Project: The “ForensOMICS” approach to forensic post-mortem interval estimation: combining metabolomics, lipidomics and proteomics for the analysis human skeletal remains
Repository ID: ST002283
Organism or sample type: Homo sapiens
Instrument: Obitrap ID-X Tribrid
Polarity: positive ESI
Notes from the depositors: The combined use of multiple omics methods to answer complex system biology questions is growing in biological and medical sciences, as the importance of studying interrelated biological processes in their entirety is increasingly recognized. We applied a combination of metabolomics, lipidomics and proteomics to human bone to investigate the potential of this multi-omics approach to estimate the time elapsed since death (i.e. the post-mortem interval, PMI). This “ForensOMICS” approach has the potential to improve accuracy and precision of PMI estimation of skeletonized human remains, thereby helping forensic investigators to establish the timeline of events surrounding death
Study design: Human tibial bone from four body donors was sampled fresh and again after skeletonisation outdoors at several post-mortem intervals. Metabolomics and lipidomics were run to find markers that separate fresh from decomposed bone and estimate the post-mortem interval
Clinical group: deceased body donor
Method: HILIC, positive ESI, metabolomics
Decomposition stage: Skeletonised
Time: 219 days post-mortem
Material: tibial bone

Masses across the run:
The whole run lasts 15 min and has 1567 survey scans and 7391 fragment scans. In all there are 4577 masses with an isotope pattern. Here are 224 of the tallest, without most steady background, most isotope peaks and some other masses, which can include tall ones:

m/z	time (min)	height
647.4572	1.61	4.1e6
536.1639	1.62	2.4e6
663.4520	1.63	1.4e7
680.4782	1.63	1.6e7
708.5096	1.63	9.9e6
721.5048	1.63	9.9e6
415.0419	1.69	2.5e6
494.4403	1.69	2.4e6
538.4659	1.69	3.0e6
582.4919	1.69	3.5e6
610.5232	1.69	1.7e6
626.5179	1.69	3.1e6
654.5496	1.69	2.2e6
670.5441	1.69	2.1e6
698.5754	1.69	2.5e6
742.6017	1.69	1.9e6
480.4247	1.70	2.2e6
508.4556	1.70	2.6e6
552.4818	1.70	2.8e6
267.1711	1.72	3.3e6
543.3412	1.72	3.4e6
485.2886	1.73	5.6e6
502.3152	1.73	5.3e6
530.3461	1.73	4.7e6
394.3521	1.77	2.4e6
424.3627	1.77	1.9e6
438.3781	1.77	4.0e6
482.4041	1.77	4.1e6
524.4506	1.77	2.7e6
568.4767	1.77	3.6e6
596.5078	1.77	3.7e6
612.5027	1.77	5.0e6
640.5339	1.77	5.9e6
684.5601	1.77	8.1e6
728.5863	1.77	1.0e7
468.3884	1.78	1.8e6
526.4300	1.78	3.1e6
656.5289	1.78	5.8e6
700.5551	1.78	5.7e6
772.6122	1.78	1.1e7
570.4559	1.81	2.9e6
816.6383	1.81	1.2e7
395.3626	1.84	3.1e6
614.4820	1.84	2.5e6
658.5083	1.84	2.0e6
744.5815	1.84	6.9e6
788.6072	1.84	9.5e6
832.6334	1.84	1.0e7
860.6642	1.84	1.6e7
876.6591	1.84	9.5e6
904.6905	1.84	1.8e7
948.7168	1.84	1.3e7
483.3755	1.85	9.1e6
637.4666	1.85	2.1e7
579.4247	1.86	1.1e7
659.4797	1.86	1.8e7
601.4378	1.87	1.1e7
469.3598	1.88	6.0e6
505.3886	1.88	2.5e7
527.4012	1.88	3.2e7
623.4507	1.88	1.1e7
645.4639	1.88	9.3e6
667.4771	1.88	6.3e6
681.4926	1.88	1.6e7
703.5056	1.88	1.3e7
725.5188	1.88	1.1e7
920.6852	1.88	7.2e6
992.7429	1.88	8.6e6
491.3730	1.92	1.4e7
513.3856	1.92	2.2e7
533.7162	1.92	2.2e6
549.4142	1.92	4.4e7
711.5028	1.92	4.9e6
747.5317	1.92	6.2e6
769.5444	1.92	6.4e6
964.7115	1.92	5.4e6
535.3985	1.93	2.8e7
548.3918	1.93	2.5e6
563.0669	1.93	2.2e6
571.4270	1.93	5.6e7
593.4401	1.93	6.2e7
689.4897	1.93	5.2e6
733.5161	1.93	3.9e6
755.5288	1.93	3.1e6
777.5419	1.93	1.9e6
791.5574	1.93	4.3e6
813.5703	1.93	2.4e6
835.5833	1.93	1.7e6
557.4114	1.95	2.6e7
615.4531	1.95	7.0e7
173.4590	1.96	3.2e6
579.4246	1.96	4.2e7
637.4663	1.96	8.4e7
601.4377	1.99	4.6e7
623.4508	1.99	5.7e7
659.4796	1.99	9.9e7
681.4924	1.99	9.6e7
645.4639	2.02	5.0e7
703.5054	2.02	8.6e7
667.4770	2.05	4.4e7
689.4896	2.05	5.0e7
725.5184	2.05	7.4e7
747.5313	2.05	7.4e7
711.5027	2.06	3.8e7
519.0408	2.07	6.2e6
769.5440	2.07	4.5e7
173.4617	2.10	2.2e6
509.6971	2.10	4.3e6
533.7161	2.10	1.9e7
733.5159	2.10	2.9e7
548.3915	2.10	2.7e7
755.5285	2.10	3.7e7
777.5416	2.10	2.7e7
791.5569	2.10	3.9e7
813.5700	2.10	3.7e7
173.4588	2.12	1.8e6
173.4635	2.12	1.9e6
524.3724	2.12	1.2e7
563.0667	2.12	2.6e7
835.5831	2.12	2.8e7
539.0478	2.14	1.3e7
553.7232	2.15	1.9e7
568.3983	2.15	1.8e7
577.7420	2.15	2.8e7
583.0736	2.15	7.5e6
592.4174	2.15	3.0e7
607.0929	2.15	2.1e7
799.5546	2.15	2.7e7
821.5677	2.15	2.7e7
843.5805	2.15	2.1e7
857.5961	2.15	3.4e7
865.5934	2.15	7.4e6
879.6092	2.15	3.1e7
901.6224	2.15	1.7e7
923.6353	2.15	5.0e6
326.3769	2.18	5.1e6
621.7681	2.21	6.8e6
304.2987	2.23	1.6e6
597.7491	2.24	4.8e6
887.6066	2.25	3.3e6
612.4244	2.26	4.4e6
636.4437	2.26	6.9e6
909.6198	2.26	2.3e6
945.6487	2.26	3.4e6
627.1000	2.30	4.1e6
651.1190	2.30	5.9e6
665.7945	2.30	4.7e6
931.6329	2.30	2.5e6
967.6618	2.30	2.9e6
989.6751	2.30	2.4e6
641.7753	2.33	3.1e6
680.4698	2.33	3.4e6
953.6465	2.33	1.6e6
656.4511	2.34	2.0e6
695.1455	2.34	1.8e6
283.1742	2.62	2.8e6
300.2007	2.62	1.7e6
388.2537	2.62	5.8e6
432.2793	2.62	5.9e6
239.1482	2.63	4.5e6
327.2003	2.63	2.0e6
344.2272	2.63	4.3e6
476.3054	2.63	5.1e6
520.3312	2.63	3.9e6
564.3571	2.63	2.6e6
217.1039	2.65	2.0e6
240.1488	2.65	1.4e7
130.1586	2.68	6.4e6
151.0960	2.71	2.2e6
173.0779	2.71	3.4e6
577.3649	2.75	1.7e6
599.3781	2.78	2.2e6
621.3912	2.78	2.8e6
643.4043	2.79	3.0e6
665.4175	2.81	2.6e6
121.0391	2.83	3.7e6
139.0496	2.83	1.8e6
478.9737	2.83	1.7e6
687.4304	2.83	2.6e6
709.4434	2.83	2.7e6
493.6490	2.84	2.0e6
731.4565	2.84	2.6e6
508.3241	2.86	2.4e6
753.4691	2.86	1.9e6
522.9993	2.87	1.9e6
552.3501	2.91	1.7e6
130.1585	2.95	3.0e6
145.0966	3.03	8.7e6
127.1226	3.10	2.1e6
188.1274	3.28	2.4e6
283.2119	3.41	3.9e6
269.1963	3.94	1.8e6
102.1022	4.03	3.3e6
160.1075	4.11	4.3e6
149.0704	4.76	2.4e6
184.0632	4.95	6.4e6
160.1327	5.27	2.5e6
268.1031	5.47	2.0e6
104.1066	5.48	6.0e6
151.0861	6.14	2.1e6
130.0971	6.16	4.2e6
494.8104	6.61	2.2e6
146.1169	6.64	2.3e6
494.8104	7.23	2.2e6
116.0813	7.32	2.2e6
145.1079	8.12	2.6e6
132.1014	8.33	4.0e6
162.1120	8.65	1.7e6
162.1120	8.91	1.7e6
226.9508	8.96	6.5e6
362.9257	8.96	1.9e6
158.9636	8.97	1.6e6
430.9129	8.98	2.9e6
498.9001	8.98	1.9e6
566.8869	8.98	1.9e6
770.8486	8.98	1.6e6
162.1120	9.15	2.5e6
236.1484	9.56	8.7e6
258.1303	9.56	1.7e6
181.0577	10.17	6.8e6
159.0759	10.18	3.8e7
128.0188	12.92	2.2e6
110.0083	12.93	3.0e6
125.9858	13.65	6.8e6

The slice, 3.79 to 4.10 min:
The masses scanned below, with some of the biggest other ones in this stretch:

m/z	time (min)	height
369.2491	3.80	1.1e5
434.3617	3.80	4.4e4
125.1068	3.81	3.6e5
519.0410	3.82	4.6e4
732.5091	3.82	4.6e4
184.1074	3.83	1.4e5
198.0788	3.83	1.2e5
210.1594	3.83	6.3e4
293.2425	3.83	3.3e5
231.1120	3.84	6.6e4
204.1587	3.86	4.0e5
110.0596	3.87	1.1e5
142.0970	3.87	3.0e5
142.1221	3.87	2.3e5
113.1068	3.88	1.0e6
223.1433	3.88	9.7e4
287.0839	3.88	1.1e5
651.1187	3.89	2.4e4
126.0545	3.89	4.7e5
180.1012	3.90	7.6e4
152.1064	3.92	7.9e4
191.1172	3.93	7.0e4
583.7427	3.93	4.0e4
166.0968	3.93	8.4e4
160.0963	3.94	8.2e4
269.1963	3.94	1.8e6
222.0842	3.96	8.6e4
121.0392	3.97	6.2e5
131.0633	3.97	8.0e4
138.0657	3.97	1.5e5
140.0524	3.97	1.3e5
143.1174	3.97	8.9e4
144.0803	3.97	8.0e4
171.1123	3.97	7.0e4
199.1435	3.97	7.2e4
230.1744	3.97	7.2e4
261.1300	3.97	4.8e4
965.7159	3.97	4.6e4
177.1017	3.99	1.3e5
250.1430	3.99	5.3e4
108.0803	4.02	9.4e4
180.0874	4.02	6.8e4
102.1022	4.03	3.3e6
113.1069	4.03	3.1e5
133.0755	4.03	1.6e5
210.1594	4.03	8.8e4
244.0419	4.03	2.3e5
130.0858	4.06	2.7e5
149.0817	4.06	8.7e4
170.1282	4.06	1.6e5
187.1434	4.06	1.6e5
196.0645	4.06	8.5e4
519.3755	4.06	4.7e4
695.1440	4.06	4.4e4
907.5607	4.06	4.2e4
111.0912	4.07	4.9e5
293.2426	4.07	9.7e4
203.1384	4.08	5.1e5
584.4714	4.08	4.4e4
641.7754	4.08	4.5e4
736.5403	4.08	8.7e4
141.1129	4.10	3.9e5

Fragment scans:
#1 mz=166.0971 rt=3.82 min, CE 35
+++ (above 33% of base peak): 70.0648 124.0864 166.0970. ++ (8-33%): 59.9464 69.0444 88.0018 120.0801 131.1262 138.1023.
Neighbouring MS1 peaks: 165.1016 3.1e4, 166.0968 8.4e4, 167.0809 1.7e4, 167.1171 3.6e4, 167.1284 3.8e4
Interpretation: The ion is C8H12N3O+.
Assigned peaks: 166.0970: C8H12N3O+ precursor; 138.1023: C7H12N3+ (CO lost); 124.0864: C6H10N3+ (C2H2O lost); 70.0648: C4H8N+ (C4H4N2O lost); 69.0444: C3H5N2+ (C5H7NO lost)

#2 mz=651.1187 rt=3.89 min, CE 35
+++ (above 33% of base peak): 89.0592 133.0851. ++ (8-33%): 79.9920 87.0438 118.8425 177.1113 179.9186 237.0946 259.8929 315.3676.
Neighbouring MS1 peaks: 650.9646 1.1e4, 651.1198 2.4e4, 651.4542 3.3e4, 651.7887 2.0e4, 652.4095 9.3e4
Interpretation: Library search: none. Formula: undetermined. The spectrum may be mixed.

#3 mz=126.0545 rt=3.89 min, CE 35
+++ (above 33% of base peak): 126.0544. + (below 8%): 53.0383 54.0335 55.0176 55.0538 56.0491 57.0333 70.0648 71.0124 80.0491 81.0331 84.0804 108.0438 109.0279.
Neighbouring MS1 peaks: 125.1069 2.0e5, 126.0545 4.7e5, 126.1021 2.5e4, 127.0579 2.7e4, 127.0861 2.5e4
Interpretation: Ion C6H8NO2+, likely [M+H]+ of C6H7NO2; structure open.
Assigned peaks: 126.0544: C6H8NO2+ precursor; 109.0279: C6H5O2+ (NH3 lost); 108.0438: C6H6NO+ (H2O lost); 81.0331: C5H5O+ (CH3NO lost); 80.0491: C5H6N+ (CH2O2 lost); 71.0124: C3H3O2+ (C3H5N lost); 70.0648: C4H8N+ (C2O2 lost); 57.0333: C3H5O+ (C3H3NO lost); 56.0491: C3H6N+ (C3H2O2 lost); 55.0538: C4H7+ (C2HNO2 lost); 55.0176: C3H3O+ (C3H5NO lost); 54.0335: C3H4N+ (C3H4O2 lost); 53.0383: C4H5+ (C2H3NO2 lost)
Ranked candidates for C6H7NO2 [M+H]+: 0.06 2-methyl-4H-1,4-oxazepin-5-one, CC1=CNC(=O)C=CO1; 0.04 Cc1occc(=O)c1N (in silico); 0.03 Cc1c(N)occc1=O (in silico); 0.87 not listed

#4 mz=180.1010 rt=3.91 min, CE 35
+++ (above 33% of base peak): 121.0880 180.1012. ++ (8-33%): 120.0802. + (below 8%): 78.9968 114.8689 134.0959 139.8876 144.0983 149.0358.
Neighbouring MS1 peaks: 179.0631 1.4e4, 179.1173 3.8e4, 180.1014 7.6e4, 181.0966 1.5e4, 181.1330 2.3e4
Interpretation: Ion C10H14NO2+, likely [M+H]+ of C10H13NO2; structure open.
Assigned peaks: 180.1012: C10H14NO2+ precursor; 134.0959: C9H12N+ (CH2O2 lost); 121.0880: C8H11N+•; 120.0802: C8H10N+ (C2H4O2 lost)

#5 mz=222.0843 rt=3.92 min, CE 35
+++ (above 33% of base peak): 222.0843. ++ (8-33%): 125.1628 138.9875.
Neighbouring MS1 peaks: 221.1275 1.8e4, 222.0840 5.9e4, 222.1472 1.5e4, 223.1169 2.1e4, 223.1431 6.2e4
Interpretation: The ion is C8H13N3NaO3+. Another ion of the same compound would help confirm this.

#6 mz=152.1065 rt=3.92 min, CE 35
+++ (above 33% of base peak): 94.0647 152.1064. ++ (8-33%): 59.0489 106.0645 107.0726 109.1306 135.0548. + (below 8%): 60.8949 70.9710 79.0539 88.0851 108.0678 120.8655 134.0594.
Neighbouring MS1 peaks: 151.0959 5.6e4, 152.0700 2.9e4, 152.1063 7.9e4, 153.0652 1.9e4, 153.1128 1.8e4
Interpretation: The ion is C9H14NO+.
Assigned peaks: 152.1064: C9H14NO+ precursor; 107.0726: C7H9N+•; 106.0645: C7H8N+ (C2H6O lost); 94.0647: C6H8N+ (C3H6O lost); 79.0539: C6H7+ (C3H7NO lost); 59.0489: C3H7O+ (C6H7N lost)

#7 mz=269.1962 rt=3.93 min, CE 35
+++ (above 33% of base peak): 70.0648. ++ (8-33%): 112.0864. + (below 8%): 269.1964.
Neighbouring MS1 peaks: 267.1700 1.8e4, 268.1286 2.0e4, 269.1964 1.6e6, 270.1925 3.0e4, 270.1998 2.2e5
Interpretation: Tentative composition C13H25N4O2+. A better scan would help confirm this.
Assigned peaks: 269.1964: C13H25N4O2+ precursor; 112.0864: C5H10N3+ (C8H15NO2 lost); 70.0648: C4H8N+ (C9H17N3O2 lost)

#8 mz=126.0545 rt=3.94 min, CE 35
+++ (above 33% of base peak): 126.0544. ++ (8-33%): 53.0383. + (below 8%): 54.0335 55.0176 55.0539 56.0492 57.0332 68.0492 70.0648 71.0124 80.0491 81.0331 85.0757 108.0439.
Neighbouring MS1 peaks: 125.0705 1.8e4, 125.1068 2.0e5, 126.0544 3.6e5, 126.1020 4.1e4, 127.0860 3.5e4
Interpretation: Ion C6H8NO2+, likely [M+H]+ of C6H7NO2; structure open.
Assigned peaks: 126.0544: C6H8NO2+ precursor; 108.0439: C6H6NO+ (H2O lost); 81.0331: C5H5O+ (CH3NO lost); 80.0491: C5H6N+ (CH2O2 lost); 71.0124: C3H3O2+ (C3H5N lost); 70.0648: C4H8N+ (C2O2 lost); 68.0492: C4H6N+ (C2H2O2 lost); 57.0332: C3H5O+ (C3H3NO lost); 56.0492: C3H6N+ (C3H2O2 lost); 55.0539: C4H7+ (C2HNO2 lost); 55.0176: C3H3O+ (C3H5NO lost); 54.0335: C3H4N+ (C3H4O2 lost); 53.0383: C4H5+ (C2H3NO2 lost)
Ranked candidates for C6H7NO2 [M+H]+: 0.06 2-methyl-4H-1,4-oxazepin-5-one, CC1=CNC(=O)C=CO1; 0.04 Cc1occc(=O)c1N (in silico); 0.03 Cc1c(N)occc1=O (in silico); 0.87 not listed

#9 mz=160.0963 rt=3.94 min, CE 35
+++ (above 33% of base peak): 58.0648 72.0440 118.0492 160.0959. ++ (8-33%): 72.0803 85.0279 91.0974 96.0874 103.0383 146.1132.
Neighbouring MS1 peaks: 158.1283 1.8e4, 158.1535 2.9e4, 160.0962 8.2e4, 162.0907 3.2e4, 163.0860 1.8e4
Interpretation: The ion is C7H14NO3+.
Assigned peaks: 160.0959: C7H14NO3+ precursor; 118.0492: C4H8NO3+ (C3H6 lost); 103.0383: C4H7O3+ (C3H7N lost); 85.0279: C4H5O2+ (C3H9NO lost); 72.0803: C4H10N+ (C3H4O3 lost); 72.0440: C3H6NO+ (C4H8O2 lost); 58.0648: C3H8N+ (C4H6O3 lost)

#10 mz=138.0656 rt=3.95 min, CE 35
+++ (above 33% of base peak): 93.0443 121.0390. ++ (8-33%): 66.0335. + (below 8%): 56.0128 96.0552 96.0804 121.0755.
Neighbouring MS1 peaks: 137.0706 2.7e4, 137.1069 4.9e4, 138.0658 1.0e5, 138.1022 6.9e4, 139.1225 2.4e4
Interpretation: The ion is C6H8N3O+.
Assigned peaks: 121.0390: C6H5N2O+ (NH3 lost); 96.0552: C4H6N3+ (C2H2O lost); 93.0443: C5H5N2+ (CH3NO lost); 66.0335: C4H4N+ (C2H4N2O lost)

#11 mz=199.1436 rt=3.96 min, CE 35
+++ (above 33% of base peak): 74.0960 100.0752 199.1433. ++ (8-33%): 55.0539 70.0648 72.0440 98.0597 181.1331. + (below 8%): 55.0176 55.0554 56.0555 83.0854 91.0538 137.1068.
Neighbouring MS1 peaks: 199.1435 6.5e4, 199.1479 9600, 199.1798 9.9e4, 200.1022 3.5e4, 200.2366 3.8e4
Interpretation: The ion is C10H19N2O2+.
Assigned peaks: 199.1433: C10H19N2O2+ precursor; 181.1331: C10H17N2O+ (H2O lost); 137.1068: C8H13N2+ (C2H6O2 lost); 100.0752: C5H10NO+ (C5H9NO lost); 98.0597: C5H8NO+ (C5H11NO lost); 91.0538: C7H7+; 83.0854: C6H11+ (C4H8N2O2 lost); 74.0960: C4H12N+ (C6H7NO2 lost); 72.0440: C3H6NO+ (C7H13NO lost); 70.0648: C4H8N+ (C6H11NO2 lost); 55.0539: C4H7+ (C6H12N2O2 lost); 55.0176: C3H3O+ (C7H16N2O lost)

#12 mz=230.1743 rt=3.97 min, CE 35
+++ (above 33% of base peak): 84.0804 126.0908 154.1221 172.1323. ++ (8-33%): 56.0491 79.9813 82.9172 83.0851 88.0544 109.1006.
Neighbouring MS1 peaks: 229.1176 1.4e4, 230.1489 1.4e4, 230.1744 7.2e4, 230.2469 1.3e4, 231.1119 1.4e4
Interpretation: The ion is C12H24NO3+.
Assigned peaks: 172.1323: C9H18NO2+ (C3H6O lost); 154.1221: C9H16NO+ (C3H8O2 lost); 126.0908: C7H12NO+ (C5H12O2 lost); 109.1006: C8H13+ (C4H11NO3 lost); 84.0804: C5H10N+ (C7H14O3 lost); 83.0851: C6H11+ (C6H13NO3 lost); 56.0491: C3H6N+ (C9H18O3 lost)

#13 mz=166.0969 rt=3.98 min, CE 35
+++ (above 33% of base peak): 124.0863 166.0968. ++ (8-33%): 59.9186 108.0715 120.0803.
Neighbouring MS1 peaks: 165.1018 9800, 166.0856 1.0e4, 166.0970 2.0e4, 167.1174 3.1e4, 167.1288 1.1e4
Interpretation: Ion C8H12N3O+, likely [M+H]+ of C8H11N3O; structure open.

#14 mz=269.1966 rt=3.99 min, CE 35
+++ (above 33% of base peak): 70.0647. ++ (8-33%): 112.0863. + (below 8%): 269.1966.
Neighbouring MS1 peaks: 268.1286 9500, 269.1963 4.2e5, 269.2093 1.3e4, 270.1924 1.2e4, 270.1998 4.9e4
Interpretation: Tentative composition C13H25N4O2+. A better scan would help confirm this.
Assigned peaks: 269.1966: C13H25N4O2+ precursor; 112.0863: C5H10N3+ (C8H15NO2 lost); 70.0647: C4H8N+ (C9H17N3O2 lost)

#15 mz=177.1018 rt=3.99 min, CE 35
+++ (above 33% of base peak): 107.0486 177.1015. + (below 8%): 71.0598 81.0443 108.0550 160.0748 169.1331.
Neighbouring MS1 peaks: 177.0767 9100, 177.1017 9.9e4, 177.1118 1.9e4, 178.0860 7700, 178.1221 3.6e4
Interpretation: Ion C10H13N2O+, likely [M+H]+ of C10H12N2O; structure open.
Assigned peaks: 177.1015: C10H13N2O+ precursor; 160.0748: C10H10NO+ (NH3 lost); 107.0486: C7H7O+ (C3H6N2 lost); 81.0443: C4H5N2+ (C6H8O lost); 71.0598: C3H7N2+ (C7H6O lost)

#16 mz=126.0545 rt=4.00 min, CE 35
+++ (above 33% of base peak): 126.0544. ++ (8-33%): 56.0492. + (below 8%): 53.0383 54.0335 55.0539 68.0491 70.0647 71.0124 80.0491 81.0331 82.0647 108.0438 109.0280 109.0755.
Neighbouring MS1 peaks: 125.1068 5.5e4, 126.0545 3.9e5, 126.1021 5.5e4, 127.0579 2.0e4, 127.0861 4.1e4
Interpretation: Ion C6H8NO2+, likely [M+H]+ of C6H7NO2; structure open.
Assigned peaks: 126.0544: C6H8NO2+ precursor; 109.0280: C6H5O2+ (NH3 lost); 108.0438: C6H6NO+ (H2O lost); 82.0647: C5H8N+ (CO2 lost); 81.0331: C5H5O+ (CH3NO lost); 80.0491: C5H6N+ (CH2O2 lost); 71.0124: C3H3O2+ (C3H5N lost); 70.0647: C4H8N+ (C2O2 lost); 68.0491: C4H6N+ (C2H2O2 lost); 56.0492: C3H6N+ (C3H2O2 lost); 55.0539: C4H7+ (C2HNO2 lost); 54.0335: C3H4N+ (C3H4O2 lost); 53.0383: C4H5+ (C2H3NO2 lost)
Ranked candidates for C6H7NO2 [M+H]+: 0.06 2-methyl-4H-1,4-oxazepin-5-one, CC1=CNC(=O)C=CO1; 0.04 Cc1occc(=O)c1N (in silico); 0.03 Cc1c(N)occc1=O (in silico); 0.87 not listed

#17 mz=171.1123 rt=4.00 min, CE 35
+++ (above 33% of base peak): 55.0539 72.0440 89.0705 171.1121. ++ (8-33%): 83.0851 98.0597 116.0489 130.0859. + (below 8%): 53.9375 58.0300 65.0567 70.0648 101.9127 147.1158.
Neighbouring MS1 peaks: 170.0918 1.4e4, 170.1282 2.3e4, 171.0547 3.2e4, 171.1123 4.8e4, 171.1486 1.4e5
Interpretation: Ion C8H15N2O2+, likely [M+H]+ of C8H14N2O2; structure open. The spectrum may be mixed.
Assigned peaks: 171.1121: C8H15N2O2+ precursor; 130.0859: C6H12NO2+ (C2H3N lost); 98.0597: C5H8NO+ (C3H7NO lost); 89.0705: C3H9N2O+ (C5H6O lost); 83.0851: C6H11+ (C2H4N2O2 lost); 72.0440: C3H6NO+ (C5H9NO lost); 70.0648: C4H8N+ (C4H7NO2 lost); 55.0539: C4H7+ (C4H8N2O2 lost)
Ranked candidates for C8H14N2O2 [M+H]+: 0.17 2-methyl-5-propan-2-yl-2,5-dihydropyrazine-3,6-diol, CC1N=C(O)C(C(C)C)N=C1O; 0.83 not listed

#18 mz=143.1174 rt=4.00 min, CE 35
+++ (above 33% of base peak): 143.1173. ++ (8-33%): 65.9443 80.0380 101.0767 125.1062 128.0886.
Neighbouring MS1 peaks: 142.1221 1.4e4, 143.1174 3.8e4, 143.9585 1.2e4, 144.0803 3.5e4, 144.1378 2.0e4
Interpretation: Tentative composition C7H15N2O+.

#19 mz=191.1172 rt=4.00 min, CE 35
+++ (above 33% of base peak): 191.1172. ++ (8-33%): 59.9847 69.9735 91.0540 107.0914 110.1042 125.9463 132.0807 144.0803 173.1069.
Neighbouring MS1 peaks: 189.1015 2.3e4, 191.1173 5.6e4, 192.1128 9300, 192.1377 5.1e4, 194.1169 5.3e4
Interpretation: Tentative composition C11H15N2O+.

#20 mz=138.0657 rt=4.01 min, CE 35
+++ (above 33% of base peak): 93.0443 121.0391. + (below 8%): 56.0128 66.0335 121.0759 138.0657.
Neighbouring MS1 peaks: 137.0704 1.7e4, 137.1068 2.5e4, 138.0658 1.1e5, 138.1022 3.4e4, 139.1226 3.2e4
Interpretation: The ion is C6H8N3O+.
Assigned peaks: 138.0657: C6H8N3O+ precursor; 121.0391: C6H5N2O+ (NH3 lost); 93.0443: C5H5N2+ (CH3NO lost); 66.0335: C4H4N+ (C2H4N2O lost); 56.0128: C2H2NO+ (C4H6N2 lost)

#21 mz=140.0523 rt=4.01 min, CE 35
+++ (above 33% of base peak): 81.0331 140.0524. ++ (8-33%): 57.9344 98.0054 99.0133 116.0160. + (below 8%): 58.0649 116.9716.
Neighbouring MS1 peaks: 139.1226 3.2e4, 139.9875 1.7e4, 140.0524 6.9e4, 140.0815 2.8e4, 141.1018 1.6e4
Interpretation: Tentative composition C7H10NS+.

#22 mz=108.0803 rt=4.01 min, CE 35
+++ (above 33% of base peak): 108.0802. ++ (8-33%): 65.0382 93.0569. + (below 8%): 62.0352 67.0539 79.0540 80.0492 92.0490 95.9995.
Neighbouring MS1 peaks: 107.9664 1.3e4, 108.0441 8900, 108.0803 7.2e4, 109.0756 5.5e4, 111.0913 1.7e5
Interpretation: The ion is C7H10N+. Likely class: Pyridines and derivatives.
Assigned peaks: 108.0802: C7H10N+ precursor; 93.0569: C6H7N+•; 92.0490: C6H6N+ (CH4 lost); 80.0492: C5H6N+ (C2H4 lost); 79.0540: C6H7+ (CH3N lost); 67.0539: C5H7+ (C2H3N lost); 65.0382: C5H5+ (C2H5N lost)

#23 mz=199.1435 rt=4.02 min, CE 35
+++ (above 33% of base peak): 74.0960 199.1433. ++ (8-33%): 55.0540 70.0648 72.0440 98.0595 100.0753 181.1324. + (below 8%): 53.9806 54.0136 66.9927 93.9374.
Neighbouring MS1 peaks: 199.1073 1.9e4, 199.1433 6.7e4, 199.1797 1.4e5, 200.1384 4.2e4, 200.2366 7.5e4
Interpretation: The ion is C10H19N2O2+.
Assigned peaks: 199.1433: C10H19N2O2+ precursor; 181.1324: C10H17N2O+ (H2O lost); 100.0753: C5H10NO+ (C5H9NO lost); 98.0595: C5H8NO+ (C5H11NO lost); 74.0960: C4H12N+ (C6H7NO2 lost); 72.0440: C3H6NO+ (C7H13NO lost); 70.0648: C4H8N+ (C6H11NO2 lost); 55.0540: C4H7+ (C6H12N2O2 lost)

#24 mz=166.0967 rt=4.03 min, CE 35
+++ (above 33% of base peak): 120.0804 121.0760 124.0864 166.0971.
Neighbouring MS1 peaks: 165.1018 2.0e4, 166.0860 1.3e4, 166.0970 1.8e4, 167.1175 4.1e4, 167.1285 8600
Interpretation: Ion C8H12N3O+, likely [M+H]+ of C8H11N3O; structure open. The spectrum may be mixed.
Assigned peaks: 166.0971: C8H12N3O+ precursor; 124.0864: C6H10N3+ (C2H2O lost); 121.0760: C7H9N2+ (CH3NO lost)

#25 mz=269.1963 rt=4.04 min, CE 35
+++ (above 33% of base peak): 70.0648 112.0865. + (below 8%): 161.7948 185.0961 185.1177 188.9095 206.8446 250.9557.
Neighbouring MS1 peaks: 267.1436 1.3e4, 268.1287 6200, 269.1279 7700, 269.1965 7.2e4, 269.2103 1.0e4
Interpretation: Tentative composition C13H25N4O2+. A better scan would help confirm this.
Assigned peaks: 112.0865: C5H10N3+ (C8H15NO2 lost); 70.0648: C4H8N+ (C9H17N3O2 lost)

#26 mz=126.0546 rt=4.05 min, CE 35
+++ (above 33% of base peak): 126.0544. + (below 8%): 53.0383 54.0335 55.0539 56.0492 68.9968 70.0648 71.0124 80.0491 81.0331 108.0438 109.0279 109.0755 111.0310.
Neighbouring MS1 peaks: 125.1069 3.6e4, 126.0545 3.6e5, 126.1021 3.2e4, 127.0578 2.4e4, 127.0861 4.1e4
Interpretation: The ion is C6H8NO2+.
Assigned peaks: 126.0544: C6H8NO2+ precursor; 111.0310: C5H5NO2+•; 109.0279: C6H5O2+ (NH3 lost); 108.0438: C6H6NO+ (H2O lost); 81.0331: C5H5O+ (CH3NO lost); 80.0491: C5H6N+ (CH2O2 lost); 71.0124: C3H3O2+ (C3H5N lost); 70.0648: C4H8N+ (C2O2 lost); 68.9968: C3HO2+ (C3H7N lost); 56.0492: C3H6N+ (C3H2O2 lost); 55.0539: C4H7+ (C2HNO2 lost); 54.0335: C3H4N+ (C3H4O2 lost); 53.0383: C4H5+ (C2H3NO2 lost)

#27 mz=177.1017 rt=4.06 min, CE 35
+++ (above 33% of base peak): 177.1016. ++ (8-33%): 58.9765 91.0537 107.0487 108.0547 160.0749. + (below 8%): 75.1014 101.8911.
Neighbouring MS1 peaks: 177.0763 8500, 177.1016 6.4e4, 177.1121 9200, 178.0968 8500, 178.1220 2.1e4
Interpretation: The ion is C10H13N2O+.
Assigned peaks: 177.1016: C10H13N2O+ precursor; 160.0749: C10H10NO+ (NH3 lost); 107.0487: C7H7O+ (C3H6N2 lost); 91.0537: C7H7+ (C3H6N2O lost)

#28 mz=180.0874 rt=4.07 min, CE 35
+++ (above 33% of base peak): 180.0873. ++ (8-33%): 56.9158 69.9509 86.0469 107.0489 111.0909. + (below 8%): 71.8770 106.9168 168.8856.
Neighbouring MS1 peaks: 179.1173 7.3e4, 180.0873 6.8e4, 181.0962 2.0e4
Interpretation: The ion is C7H10N5O+. A better scan would help confirm this.

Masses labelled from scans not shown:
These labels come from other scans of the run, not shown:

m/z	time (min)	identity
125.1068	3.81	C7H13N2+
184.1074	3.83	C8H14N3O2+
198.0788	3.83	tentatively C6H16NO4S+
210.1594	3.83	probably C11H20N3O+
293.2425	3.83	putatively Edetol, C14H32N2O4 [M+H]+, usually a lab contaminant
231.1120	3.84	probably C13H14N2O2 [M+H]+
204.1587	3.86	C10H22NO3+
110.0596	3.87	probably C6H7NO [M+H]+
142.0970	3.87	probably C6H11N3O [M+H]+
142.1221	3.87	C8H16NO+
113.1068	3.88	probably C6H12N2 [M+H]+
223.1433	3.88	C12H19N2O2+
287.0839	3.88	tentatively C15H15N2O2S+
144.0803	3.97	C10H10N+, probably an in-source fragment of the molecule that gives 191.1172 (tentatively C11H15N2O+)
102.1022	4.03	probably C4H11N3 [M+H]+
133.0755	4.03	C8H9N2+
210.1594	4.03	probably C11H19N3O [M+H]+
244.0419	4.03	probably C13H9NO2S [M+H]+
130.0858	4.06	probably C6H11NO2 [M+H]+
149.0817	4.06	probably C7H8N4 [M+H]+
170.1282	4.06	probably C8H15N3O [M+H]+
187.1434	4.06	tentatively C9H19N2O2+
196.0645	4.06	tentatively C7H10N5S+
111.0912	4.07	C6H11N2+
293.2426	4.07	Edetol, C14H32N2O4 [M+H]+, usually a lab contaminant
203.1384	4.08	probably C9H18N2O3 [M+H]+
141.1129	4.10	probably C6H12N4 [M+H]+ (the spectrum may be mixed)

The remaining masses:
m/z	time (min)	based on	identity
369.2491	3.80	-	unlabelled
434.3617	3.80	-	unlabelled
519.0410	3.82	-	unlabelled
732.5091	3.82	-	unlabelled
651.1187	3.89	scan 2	unlabelled
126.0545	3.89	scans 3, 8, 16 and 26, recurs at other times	probably C6H7NO2 [M+H]+ (perhaps background, or a peak's tail)
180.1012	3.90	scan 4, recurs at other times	probably C10H13NO2 [M+H]+ (perhaps background, or a peak's tail)
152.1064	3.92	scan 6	C9H14NO+
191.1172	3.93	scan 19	tentatively C11H15N2O+
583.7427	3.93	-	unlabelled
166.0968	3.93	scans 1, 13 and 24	probably C8H11N3O [M+H]+
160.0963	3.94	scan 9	C7H14NO3+
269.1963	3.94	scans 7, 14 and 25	tentatively C13H25N4O2+
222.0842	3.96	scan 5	probably C8H13N3NaO3+
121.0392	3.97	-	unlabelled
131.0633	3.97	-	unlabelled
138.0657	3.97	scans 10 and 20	C6H8N3O+
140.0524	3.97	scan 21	tentatively C7H10NS+
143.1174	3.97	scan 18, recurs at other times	tentatively C7H15N2O+ (perhaps background, or a peak's tail)
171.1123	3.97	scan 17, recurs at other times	probably C8H14N2O2 [M+H]+ (the spectrum may be mixed) (perhaps background, or a peak's tail)
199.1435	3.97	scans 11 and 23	C10H19N2O2+
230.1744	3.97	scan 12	C12H24NO3+
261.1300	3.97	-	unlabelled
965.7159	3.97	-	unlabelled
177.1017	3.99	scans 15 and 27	probably C10H12N2O [M+H]+
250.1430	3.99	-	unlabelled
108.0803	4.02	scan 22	C7H10N+
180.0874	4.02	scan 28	probably C7H10N5O+
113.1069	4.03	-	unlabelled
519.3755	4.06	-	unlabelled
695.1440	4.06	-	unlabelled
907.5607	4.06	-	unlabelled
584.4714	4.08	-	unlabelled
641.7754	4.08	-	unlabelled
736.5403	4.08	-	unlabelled